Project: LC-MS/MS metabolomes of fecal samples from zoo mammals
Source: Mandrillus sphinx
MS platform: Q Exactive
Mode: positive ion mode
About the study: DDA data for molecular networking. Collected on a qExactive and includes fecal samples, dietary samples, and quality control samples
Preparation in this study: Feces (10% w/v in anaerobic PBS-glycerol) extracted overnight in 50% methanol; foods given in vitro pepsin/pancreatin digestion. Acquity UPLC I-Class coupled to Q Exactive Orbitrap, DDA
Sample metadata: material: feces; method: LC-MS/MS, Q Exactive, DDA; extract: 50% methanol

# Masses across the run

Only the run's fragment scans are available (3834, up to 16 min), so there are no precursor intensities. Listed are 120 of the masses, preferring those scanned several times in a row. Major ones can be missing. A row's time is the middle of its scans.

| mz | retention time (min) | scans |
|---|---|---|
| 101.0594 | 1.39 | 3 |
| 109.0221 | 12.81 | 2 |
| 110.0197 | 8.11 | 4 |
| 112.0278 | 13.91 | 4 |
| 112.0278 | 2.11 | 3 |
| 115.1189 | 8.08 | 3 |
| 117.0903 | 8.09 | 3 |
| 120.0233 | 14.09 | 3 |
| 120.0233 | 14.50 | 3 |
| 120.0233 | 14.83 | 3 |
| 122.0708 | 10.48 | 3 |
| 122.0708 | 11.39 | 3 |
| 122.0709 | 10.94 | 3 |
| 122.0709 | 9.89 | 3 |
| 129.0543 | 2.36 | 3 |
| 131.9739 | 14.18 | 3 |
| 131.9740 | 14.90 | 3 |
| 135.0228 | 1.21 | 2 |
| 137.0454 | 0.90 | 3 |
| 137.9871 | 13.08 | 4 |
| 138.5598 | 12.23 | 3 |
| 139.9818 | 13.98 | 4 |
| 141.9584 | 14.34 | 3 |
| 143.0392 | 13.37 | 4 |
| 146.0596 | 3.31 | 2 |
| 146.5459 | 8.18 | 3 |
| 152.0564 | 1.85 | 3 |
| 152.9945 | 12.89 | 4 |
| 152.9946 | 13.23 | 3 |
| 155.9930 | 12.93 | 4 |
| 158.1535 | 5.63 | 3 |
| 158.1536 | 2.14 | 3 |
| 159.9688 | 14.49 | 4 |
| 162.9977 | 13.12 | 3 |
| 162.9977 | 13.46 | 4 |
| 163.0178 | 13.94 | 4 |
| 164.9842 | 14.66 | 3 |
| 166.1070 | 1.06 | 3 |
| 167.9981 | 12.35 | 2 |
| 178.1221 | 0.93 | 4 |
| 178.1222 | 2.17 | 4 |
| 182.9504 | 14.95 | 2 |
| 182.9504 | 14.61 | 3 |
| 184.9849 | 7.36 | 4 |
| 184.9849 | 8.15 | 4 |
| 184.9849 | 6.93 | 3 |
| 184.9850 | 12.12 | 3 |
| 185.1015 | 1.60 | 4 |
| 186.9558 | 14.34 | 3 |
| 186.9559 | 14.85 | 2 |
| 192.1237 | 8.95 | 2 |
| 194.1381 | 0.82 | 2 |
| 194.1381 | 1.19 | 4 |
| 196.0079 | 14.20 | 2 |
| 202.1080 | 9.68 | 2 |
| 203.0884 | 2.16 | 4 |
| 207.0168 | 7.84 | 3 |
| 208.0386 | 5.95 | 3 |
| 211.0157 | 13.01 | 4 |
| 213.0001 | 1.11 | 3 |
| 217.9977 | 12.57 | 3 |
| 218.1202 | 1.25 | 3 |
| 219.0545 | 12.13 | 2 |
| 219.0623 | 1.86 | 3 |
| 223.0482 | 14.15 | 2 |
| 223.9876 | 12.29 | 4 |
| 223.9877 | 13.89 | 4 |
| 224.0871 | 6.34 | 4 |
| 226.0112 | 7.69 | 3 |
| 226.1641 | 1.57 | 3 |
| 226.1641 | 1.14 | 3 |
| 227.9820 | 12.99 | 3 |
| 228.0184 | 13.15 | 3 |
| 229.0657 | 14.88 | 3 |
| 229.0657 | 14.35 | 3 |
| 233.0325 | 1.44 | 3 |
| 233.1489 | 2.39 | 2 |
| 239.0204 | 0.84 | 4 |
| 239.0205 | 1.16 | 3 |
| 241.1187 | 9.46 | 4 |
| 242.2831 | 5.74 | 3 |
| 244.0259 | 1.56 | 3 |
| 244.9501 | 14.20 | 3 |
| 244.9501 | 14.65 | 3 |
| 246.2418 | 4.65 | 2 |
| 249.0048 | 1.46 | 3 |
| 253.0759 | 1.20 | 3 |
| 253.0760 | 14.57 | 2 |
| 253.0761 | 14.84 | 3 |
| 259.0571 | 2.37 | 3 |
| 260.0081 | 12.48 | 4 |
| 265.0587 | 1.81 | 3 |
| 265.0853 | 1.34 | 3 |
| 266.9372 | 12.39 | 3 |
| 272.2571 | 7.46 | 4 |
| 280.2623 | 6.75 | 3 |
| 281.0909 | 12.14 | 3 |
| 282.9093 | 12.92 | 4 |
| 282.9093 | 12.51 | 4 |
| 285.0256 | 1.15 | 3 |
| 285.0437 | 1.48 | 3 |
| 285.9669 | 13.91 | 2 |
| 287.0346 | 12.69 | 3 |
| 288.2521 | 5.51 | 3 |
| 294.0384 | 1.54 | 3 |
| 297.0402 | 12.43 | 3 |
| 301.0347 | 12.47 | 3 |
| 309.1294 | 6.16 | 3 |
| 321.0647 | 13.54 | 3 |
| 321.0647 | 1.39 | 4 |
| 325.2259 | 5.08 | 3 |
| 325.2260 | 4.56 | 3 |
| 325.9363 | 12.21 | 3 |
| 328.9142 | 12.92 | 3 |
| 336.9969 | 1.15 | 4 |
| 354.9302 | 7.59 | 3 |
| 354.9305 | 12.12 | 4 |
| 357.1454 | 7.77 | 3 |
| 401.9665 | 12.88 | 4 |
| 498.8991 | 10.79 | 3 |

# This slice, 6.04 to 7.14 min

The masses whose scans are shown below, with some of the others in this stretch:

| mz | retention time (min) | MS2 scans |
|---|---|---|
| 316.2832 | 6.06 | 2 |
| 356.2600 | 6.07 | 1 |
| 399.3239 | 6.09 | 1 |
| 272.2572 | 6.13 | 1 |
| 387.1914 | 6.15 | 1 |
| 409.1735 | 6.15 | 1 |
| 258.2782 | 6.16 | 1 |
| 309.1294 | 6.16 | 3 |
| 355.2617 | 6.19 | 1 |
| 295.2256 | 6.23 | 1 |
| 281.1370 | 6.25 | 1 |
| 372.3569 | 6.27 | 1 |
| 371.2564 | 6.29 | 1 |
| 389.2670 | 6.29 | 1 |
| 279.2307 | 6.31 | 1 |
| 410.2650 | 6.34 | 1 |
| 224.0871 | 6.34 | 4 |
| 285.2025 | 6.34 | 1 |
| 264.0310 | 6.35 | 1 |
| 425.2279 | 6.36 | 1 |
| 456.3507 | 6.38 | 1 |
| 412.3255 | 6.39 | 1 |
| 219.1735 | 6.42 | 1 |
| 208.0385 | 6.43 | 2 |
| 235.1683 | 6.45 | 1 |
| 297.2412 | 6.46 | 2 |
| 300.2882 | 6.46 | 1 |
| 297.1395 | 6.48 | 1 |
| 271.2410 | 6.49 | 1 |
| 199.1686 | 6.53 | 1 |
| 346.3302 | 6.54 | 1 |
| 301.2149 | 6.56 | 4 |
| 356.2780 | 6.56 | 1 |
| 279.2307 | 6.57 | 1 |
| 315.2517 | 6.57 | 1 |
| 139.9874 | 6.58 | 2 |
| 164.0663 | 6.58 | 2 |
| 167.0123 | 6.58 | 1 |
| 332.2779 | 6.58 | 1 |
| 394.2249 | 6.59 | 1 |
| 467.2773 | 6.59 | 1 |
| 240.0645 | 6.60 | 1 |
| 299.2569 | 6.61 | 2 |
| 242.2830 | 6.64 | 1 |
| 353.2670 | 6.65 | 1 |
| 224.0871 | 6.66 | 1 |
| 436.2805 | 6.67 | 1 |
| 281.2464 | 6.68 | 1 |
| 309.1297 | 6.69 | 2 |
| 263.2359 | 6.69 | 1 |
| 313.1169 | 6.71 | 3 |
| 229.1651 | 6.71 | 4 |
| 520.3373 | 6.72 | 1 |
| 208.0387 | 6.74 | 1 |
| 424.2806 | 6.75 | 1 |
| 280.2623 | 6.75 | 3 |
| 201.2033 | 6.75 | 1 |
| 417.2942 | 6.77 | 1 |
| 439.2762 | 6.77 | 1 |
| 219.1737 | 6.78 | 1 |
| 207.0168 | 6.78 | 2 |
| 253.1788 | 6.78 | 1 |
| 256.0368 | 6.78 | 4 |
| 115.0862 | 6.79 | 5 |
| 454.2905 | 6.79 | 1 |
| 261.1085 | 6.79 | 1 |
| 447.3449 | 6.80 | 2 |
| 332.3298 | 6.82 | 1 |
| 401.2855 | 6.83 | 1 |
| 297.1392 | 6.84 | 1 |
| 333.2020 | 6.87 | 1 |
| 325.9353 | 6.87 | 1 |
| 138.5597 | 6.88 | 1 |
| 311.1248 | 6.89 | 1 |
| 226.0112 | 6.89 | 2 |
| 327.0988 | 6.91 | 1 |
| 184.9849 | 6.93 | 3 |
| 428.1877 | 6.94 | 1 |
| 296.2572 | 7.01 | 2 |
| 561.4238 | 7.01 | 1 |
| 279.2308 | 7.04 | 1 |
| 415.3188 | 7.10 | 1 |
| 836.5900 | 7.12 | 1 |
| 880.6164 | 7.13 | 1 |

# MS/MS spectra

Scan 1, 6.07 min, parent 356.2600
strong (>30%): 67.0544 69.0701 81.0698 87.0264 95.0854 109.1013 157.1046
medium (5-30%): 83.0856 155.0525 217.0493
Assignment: Best formula C20H37NO2S as [M+H]+; not identified further.
Assigned peaks: m/z 67.0544 C5H7+; m/z 69.0701 C5H9+; m/z 81.0698 C6H9+; m/z 83.0856 C6H11+; m/z 87.0264 C4H7S+; m/z 95.0854 C7H11+; m/z 109.1013 C8H13+; m/z 155.0525 C8H11OS+; m/z 157.1046 C9H17S+ (loss of C11H21NO2)

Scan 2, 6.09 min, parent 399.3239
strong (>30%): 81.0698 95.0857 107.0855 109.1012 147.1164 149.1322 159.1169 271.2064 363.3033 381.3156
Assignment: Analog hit: 22R-hydroxycholesterol (LMST01010086) | CC(C)CCC(O)C(C)C1CCC2C3CC=C4CC(O)CCC4(C)C3CCC12C | [M+H-H2O]+ | delta +13.9793 | +O -H2. Ion formula C27H43O2+. Reads as CH2 oxidized to a carbonyl. The link is tentative.
Assigned peaks: m/z 81.0698 C6H9+; m/z 95.0857 C7H11+; m/z 107.0855 C8H11+; m/z 109.1012 C8H13+; m/z 147.1164 C11H15+; m/z 149.1322 C11H17+; m/z 159.1169 C12H15+; m/z 271.2064 C19H27O+ (loss of C8H16O); m/z 381.3156 C27H41O+ (loss of H2O)

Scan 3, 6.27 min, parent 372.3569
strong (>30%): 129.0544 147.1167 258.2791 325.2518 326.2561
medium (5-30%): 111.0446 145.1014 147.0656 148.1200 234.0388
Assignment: Fragments with one fitting formula: 147.1167 C11H15+, 145.1014 C11H13+, 129.0544 C6H9O3+, 111.0446 C6H7O2+.

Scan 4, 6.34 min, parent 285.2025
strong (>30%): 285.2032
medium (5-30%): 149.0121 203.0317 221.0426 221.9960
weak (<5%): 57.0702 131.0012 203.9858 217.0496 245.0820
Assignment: Fragments with one fitting formula: 57.0702 C4H9+.

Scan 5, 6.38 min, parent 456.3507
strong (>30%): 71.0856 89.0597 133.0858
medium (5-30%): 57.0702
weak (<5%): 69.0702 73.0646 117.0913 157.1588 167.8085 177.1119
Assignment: Likely formula C22H46O8 ([M+NH4]+, ion C22H50NO8+).
Structure candidates for C22H46O8 [M+NH4]+, most likely first: CCCCCCCCOCCOCCOCCOCCOCCOCCOCCO: 47%; CCCCC(CC)COCCOCCOCCOCCOCCOCCOCCO: 9%; none of these: 44%
Assigned peaks: m/z 57.0702 C4H9+; m/z 71.0856 C5H11+; m/z 73.0646 C4H9O+; m/z 89.0597 C4H9O2+; m/z 117.0913 C6H13O2+; m/z 133.0858 C6H13O3+; m/z 177.1119 C8H17O4+

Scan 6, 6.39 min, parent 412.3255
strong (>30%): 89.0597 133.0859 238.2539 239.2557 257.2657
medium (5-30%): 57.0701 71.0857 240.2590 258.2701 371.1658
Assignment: Fragments with one fitting formula: 133.0859 C6H13O3+, 89.0597 C4H9O2+, 71.0857 C5H11+, 57.0701 C4H9+.

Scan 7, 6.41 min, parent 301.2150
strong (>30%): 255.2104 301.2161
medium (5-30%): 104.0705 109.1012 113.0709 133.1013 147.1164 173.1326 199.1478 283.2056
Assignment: The ion is C20H29O2+.
Assigned peaks: m/z 109.1012 C8H13+ (loss of C12H16O2); m/z 133.1013 C10H13+ (loss of C10H16O2); m/z 147.1164 C11H15+ (loss of C9H14O2); m/z 173.1326 C13H17+ (loss of C7H12O2); m/z 199.1478 C15H19+ (loss of C5H10O2); m/z 255.2104 C19H27+ (loss of CH2O2); m/z 283.2056 C20H27O+ (loss of H2O); m/z 301.2161 C20H29O2+ (precursor)

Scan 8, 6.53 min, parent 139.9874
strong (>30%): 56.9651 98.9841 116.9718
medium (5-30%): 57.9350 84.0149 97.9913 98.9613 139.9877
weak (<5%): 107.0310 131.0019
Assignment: Likely inorganic or metal-containing ion.

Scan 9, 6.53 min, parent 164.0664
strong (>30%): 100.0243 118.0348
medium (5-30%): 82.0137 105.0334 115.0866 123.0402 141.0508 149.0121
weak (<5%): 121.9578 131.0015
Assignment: Reads as magnesium adduct ion (MgC6H10N3O+).

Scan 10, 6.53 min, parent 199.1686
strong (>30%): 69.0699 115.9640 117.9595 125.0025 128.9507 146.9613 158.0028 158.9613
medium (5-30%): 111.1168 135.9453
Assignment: Best ion formula, uncertain: C12H23O2+. This scan alone may not settle the call. Some main peaks are unassigned, so the spectrum may be mixed.

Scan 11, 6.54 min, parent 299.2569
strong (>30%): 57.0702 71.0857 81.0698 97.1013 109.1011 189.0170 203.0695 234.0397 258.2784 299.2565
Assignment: Best ion formula, uncertain: C18H35O3+.
Assigned peaks: m/z 57.0702 C4H9+; m/z 71.0857 C5H11+; m/z 81.0698 C6H9+; m/z 97.1013 C7H13+; m/z 109.1011 C8H13+ (loss of C10H22O3); m/z 299.2565 C18H35O3+ (precursor)

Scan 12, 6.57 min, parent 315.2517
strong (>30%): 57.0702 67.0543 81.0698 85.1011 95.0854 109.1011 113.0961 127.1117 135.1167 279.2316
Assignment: Tentatively the lipid FA 18:1;O2 (C18H34O4, [M+H]+).
Assigned peaks: m/z 57.0702 C4H9+; m/z 67.0543 C5H7+; m/z 81.0698 C6H9+; m/z 85.1011 C6H13+; m/z 95.0854 C7H11+; m/z 109.1011 C8H13+; m/z 113.0961 C7H13O+; m/z 127.1117 C8H15O+ (loss of C10H20O3); m/z 135.1167 C10H15+; m/z 279.2316 C18H31O2+ (loss of 2 H2O)

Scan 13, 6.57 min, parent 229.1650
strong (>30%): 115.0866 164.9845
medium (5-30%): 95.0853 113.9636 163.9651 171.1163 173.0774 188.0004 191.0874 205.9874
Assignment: The ion is C10H21N4O2+.

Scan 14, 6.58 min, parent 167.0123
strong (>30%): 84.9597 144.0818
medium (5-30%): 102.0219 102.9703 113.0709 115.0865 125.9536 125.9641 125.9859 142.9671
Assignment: Reads as calcium adduct ion (CaC5H7N2O2+).

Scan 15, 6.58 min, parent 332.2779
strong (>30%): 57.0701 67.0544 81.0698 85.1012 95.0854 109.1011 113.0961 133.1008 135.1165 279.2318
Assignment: Appears at about the same time as scan 12, and the two masses fit one molecule, C18H34O4, as [M+H]+ there and [M+NH4]+ here. So this ion is probably C18H38NO4+.
Assigned peaks: m/z 57.0701 C4H9+; m/z 67.0544 C5H7+; m/z 81.0698 C6H9+; m/z 85.1012 C6H13+; m/z 95.0854 C7H11+; m/z 109.1011 C8H13+; m/z 113.0961 C7H13O+; m/z 133.1008 C10H13+; m/z 135.1165 C10H15+; m/z 279.2318 C18H31O2+ (loss of 2 H2O + NH3)

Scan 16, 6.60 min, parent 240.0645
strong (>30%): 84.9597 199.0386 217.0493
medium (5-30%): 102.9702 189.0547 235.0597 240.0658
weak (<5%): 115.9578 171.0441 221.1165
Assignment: Reads as calcium adduct ion (CaC8H14N3O3+).

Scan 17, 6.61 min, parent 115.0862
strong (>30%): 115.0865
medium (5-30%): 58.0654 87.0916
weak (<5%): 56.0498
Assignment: Likely formula C5H10N2O ([M+H]+, ion C5H11N2O+).
Structure candidates for C5H10N2O [M+H]+, most likely first: 1,3-Dimethyl-2-imidazolidinone, CN1CCN(C)C1=O: 34%; 1-methylpiperazin-2-one, CN1CCNCC1=O: 7%; none of these: 59%
Assigned peaks: m/z 56.0498 C3H6N+ (loss of C2H5NO); m/z 58.0654 C3H8N+ (loss of C2H3NO); m/z 87.0916 C4H11N2+ (loss of CO); m/z 115.0865 C5H11N2O+ (precursor)

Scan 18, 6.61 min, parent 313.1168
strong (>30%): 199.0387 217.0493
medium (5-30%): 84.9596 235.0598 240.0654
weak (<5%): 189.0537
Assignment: Formula candidates: C17H17N2O4+, score 0.77. Top candidate: [M+H]+ of C17H16N2O4. Under C17H17N2O4+: fragments: 240.0654 C14H10NO3+, 217.0493 C12H9O4+, 199.0387 C12H7O3+.

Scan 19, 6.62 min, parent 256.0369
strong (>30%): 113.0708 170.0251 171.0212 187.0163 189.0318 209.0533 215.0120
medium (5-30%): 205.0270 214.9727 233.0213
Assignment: Fragments with one fitting formula: 113.0708 C5H9N2O+.

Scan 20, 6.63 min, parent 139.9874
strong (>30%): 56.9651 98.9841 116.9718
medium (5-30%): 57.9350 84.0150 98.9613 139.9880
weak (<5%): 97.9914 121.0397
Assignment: Likely inorganic or metal-containing ion.

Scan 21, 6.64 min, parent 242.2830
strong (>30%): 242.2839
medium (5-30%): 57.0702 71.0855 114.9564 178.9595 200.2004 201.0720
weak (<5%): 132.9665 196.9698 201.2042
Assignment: The ion is C16H36N+. This scan alone may not settle the call.

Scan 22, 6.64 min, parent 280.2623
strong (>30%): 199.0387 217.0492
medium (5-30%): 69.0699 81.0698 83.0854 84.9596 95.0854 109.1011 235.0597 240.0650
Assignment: Best ion formula, uncertain: C18H34NO+. Another ion of the same compound would help confirm this. Some main peaks are unassigned, so the spectrum may be mixed.

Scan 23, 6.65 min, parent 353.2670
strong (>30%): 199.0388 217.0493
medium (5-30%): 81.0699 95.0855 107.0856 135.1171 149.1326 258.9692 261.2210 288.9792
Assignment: The ion is C21H37O4+. Some main peaks are unassigned, so the spectrum may be mixed.

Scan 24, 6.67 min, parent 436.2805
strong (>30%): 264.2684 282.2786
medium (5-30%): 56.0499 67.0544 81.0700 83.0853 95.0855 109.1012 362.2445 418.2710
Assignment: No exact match. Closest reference: LPE O-18:2 ([M+H]+ 464.3136), shifted by -28.0313 (-C2H4). Likely C21H42NO6P, observed as [M+H]+. Most simply C2H4 fewer (chain two carbons shorter), position undetermined.
Assigned peaks: m/z 56.0499 C3H6N+; m/z 67.0544 C5H7+; m/z 81.0700 C6H9+; m/z 83.0853 C6H11+; m/z 95.0855 C7H11+; m/z 109.1012 C8H13+; m/z 264.2684 C18H34N+ (loss of C3H9O6P); m/z 282.2786 C18H36NO+ (loss of C3H7O5P); m/z 362.2445 C18H37NO4P+ (loss of C3H6O2)

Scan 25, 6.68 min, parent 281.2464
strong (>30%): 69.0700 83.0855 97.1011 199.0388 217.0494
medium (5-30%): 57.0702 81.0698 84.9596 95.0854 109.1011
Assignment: The ion is C18H33O2+.
Assigned peaks: m/z 57.0702 C4H9+; m/z 69.0700 C5H9+; m/z 81.0698 C6H9+; m/z 83.0855 C6H11+ (loss of C12H22O2); m/z 95.0854 C7H11+ (loss of C11H22O2); m/z 97.1011 C7H13+ (loss of C11H20O2); m/z 109.1011 C8H13+ (loss of C10H20O2)

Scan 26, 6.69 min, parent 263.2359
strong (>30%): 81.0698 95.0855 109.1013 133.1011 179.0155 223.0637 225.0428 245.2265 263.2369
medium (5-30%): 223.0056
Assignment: The ion is C18H31O+.
Assigned peaks: m/z 81.0698 C6H9+ (loss of C12H22O); m/z 95.0855 C7H11+ (loss of C11H20O); m/z 109.1013 C8H13+ (loss of C10H18O); m/z 133.1011 C10H13+ (loss of C8H18O); m/z 245.2265 C18H29+ (loss of H2O); m/z 263.2369 C18H31O+ (precursor)

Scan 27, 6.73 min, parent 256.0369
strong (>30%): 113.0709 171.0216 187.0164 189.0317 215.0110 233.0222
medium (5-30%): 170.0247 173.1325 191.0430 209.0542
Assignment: Fragments with one fitting formula: 113.0709 C5H9N2O+.

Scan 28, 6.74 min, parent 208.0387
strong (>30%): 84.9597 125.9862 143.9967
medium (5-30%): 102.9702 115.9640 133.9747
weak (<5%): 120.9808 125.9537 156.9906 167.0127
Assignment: Reads as calcium adduct ion (CaC7H10N3O2+).

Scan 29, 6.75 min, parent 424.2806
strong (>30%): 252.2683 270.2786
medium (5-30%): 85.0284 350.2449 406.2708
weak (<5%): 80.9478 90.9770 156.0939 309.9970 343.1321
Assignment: Likely formula C20H42NO6P ([M+H]+, ion C20H43NO6P+). Likely class: Glycerophospholipids. This scan alone may not settle the call.
Assigned peaks: m/z 85.0284 C4H5O2+; m/z 252.2683 C17H34N+ (loss of C3H9O6P); m/z 270.2786 C17H36NO+ (loss of C3H7O5P); m/z 350.2449 C17H37NO4P+ (loss of C3H6O2); m/z 406.2708 C20H41NO5P+ (loss of H2O)

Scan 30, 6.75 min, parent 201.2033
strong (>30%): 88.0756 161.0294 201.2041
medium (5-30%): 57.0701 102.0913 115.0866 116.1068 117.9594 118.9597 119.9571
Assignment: Best ion formula, uncertain: C12H26NO+. What was isolated is the M+1 isotope of that ion.

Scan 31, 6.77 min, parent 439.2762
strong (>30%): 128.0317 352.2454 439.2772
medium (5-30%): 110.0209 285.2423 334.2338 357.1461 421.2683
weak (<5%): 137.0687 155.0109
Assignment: Likely formula C21H40N2O6 ([M+Na]+, ion C21H40N2NaO6+). Likely class: Carboxylic acids and derivatives.
Structure candidates for C21H40N2O6 [M+Na]+, most likely first: CCCCCCCCCCCCCC(O)CC(=O)NCC(=O)NC(CO)C(=O)O (in silico): 7%; CC(C)CCCCCCCCCCC(O)CC(=O)NCC(=O)NC(CO)C(=O)O (in silico): 5%; none of these: 88%
Assigned peaks: m/z 110.0209 C3H5NNaO2+; m/z 128.0317 C3H7NNaO3+; m/z 137.0687 C5H10N2NaO+; m/z 285.2423 C17H33O3+ (loss of C4H7N2NaO3); m/z 352.2454 C18H35NNaO4+ (loss of C3H5NO2); m/z 421.2683 C21H38N2NaO5+ (loss of H2O); m/z 439.2772 C21H40N2NaO6+ (precursor)

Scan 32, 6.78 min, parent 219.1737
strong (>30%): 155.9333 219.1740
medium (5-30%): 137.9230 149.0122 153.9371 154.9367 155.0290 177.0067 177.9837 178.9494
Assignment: The ion is C15H23O+. This scan alone may not settle the call.

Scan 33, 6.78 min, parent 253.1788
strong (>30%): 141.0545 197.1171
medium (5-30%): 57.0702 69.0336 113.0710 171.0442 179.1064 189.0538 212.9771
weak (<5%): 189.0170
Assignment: Likely formula C15H24O3 ([M+H]+, ion C15H25O3+).
Assigned peaks: m/z 57.0702 C4H9+ (loss of C11H16O3); m/z 69.0336 C4H5O+ (loss of C11H20O2); m/z 141.0545 C7H9O3+ (loss of C8H16); m/z 179.1064 C11H15O2+ (loss of C4H10O); m/z 197.1171 C11H17O3+ (loss of C4H8)

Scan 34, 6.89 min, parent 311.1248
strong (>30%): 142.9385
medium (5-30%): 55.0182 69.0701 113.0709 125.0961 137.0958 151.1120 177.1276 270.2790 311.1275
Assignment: Fragments with one fitting formula: 151.1120 C10H15O+, 137.0958 C9H13O+, 125.0961 C8H13O+, 113.0709 C5H9N2O+, 69.0701 C5H9+, 55.0182 C3H3O+.

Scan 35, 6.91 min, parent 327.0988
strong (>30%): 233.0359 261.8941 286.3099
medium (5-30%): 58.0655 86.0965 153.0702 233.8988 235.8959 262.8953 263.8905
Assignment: Fragments with one fitting formula: 153.0702 C12H9+, 86.0965 C5H12N+, 58.0655 C3H8N+.

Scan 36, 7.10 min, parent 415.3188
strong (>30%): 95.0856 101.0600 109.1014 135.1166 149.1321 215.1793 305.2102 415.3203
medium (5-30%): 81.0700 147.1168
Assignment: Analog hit: ChenoDeoxyCholic acid | CC(CCC(=O)O)C1CCC2C3C(O)CC4CC(O)CCC4(C)C3CCC12C | [M+H-2H2O]+ | delta +58.0419 | +C3H6O. Ion formula C27H43O3+. The link is tentative.
Assigned peaks: m/z 81.0700 C6H9+; m/z 95.0856 C7H11+; m/z 101.0600 C5H9O2+; m/z 109.1014 C8H13+; m/z 135.1166 C10H15+; m/z 147.1168 C11H15+; m/z 149.1321 C11H17+; m/z 215.1793 C16H23+; m/z 305.2102 C19H29O3+ (loss of C8H14); m/z 415.3203 C27H43O3+ (precursor)

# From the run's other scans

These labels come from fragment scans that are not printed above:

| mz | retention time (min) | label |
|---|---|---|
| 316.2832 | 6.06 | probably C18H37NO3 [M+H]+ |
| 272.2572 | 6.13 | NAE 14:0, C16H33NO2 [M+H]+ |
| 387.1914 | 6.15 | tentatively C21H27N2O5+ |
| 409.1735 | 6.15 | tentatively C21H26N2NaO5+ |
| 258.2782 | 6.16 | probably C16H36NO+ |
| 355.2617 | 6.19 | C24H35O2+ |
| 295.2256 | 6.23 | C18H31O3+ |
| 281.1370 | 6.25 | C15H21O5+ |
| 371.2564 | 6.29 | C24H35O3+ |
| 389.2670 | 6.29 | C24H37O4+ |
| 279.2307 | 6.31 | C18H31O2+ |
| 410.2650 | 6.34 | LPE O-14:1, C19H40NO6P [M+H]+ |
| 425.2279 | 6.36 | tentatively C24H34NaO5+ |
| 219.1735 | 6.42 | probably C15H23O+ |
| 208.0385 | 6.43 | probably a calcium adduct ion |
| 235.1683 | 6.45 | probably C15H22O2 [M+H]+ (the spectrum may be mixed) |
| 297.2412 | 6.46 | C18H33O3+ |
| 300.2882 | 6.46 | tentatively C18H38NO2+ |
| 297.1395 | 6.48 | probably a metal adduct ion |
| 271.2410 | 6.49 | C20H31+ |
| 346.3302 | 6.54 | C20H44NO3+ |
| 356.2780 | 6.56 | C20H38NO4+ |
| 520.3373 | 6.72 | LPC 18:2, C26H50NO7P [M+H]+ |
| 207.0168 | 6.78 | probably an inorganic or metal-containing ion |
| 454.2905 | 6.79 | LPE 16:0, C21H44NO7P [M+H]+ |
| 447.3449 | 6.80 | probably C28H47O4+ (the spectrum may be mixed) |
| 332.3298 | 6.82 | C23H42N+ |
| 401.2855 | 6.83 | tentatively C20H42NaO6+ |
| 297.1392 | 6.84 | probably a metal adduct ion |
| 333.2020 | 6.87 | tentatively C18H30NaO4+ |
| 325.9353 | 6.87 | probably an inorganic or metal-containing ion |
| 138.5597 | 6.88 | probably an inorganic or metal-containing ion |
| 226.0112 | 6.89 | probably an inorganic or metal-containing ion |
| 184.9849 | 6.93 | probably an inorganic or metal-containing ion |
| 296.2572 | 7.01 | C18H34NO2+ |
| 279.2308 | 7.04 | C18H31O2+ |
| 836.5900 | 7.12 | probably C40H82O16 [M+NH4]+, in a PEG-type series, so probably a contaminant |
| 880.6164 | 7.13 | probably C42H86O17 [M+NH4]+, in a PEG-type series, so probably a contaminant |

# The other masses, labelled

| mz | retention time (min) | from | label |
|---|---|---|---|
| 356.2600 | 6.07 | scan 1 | probably C20H37NO2S [M+H]+ |
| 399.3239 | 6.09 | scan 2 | C27H43O2+ |
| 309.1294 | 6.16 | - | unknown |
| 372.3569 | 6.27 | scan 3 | unknown |
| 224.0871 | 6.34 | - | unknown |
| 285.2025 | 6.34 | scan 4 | unknown |
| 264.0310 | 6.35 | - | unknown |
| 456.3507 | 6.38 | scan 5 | probably C22H46O8 [M+NH4]+ |
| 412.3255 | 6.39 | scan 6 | unknown |
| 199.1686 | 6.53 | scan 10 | tentatively C12H23O2+ (the spectrum may be mixed) |
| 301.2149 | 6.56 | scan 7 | C20H29O2+ |
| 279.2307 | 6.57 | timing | probably [M+H-2H2O]+ of the molecule that gives 315.2517 (tentatively FA 18:1;O2) |
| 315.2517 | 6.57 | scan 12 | tentatively FA 18:1;O2, C18H34O4 [M+H]+ |
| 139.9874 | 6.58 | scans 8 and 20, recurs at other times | probably an inorganic or metal-containing ion (perhaps background, or a peak's tail) |
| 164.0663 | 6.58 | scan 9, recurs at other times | probably a magnesium adduct ion (perhaps background, or a peak's tail) |
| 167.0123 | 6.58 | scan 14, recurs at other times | probably a calcium adduct ion (perhaps background, or a peak's tail) |
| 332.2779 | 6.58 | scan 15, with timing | probably [M+NH4]+ of the molecule that gives 315.2517 (tentatively FA 18:1;O2) |
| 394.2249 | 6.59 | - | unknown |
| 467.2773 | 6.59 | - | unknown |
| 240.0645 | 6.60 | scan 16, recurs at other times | probably a calcium adduct ion (perhaps background, or a peak's tail) |
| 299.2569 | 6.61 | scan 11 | tentatively C18H35O3+ |
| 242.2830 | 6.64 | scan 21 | probably C16H36N+ |
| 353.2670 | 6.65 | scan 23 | probably C21H37O4+ (the spectrum may be mixed) |
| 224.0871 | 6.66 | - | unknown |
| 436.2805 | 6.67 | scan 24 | probably C21H42NO6P [M+H]+ |
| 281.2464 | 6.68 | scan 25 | C18H33O2+ |
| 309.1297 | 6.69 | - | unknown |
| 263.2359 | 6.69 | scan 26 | C18H31O+ |
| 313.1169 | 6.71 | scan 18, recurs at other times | unknown (perhaps background, or a peak's tail) |
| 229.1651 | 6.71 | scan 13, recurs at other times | probably C10H21N4O2+ (perhaps background, or a peak's tail) |
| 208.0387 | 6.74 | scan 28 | probably a calcium adduct ion |
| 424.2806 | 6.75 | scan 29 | probably C20H42NO6P [M+H]+ |
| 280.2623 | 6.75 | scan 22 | tentatively C18H34NO+ (the spectrum may be mixed) |
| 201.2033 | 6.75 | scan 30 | perhaps an isotope peak of C12H26NO+ |
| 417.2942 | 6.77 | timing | probably [M+H]+ of the molecule that gives 439.2762 (C21H40N2O6) |
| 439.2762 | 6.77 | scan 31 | probably C21H40N2O6 [M+Na]+ |
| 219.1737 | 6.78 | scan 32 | probably C15H23O+ |
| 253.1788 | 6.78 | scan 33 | probably C15H24O3 [M+H]+ |
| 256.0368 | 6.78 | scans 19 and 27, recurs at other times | unknown (perhaps background, or a peak's tail) |
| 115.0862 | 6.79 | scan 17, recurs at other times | probably C5H10N2O [M+H]+ (perhaps background, or a peak's tail) |
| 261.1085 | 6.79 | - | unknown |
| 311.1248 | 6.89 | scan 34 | unknown |
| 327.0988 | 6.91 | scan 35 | unknown |
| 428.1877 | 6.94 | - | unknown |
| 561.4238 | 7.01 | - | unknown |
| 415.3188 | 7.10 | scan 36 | C27H43O3+ |

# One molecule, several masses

- At 6.57 min, 3 masses probably come from one molecule, tentatively FA 18:1;O2 (C18H34O4): 315.2517 [M+H]+, 332.2779 [M+NH4]+ and 279.2307 [M+H-2H2O]+.
- At 6.77 min, 2 masses probably come from one molecule, C21H40N2O6: 439.2762 [M+Na]+ and 417.2942 [M+H]+.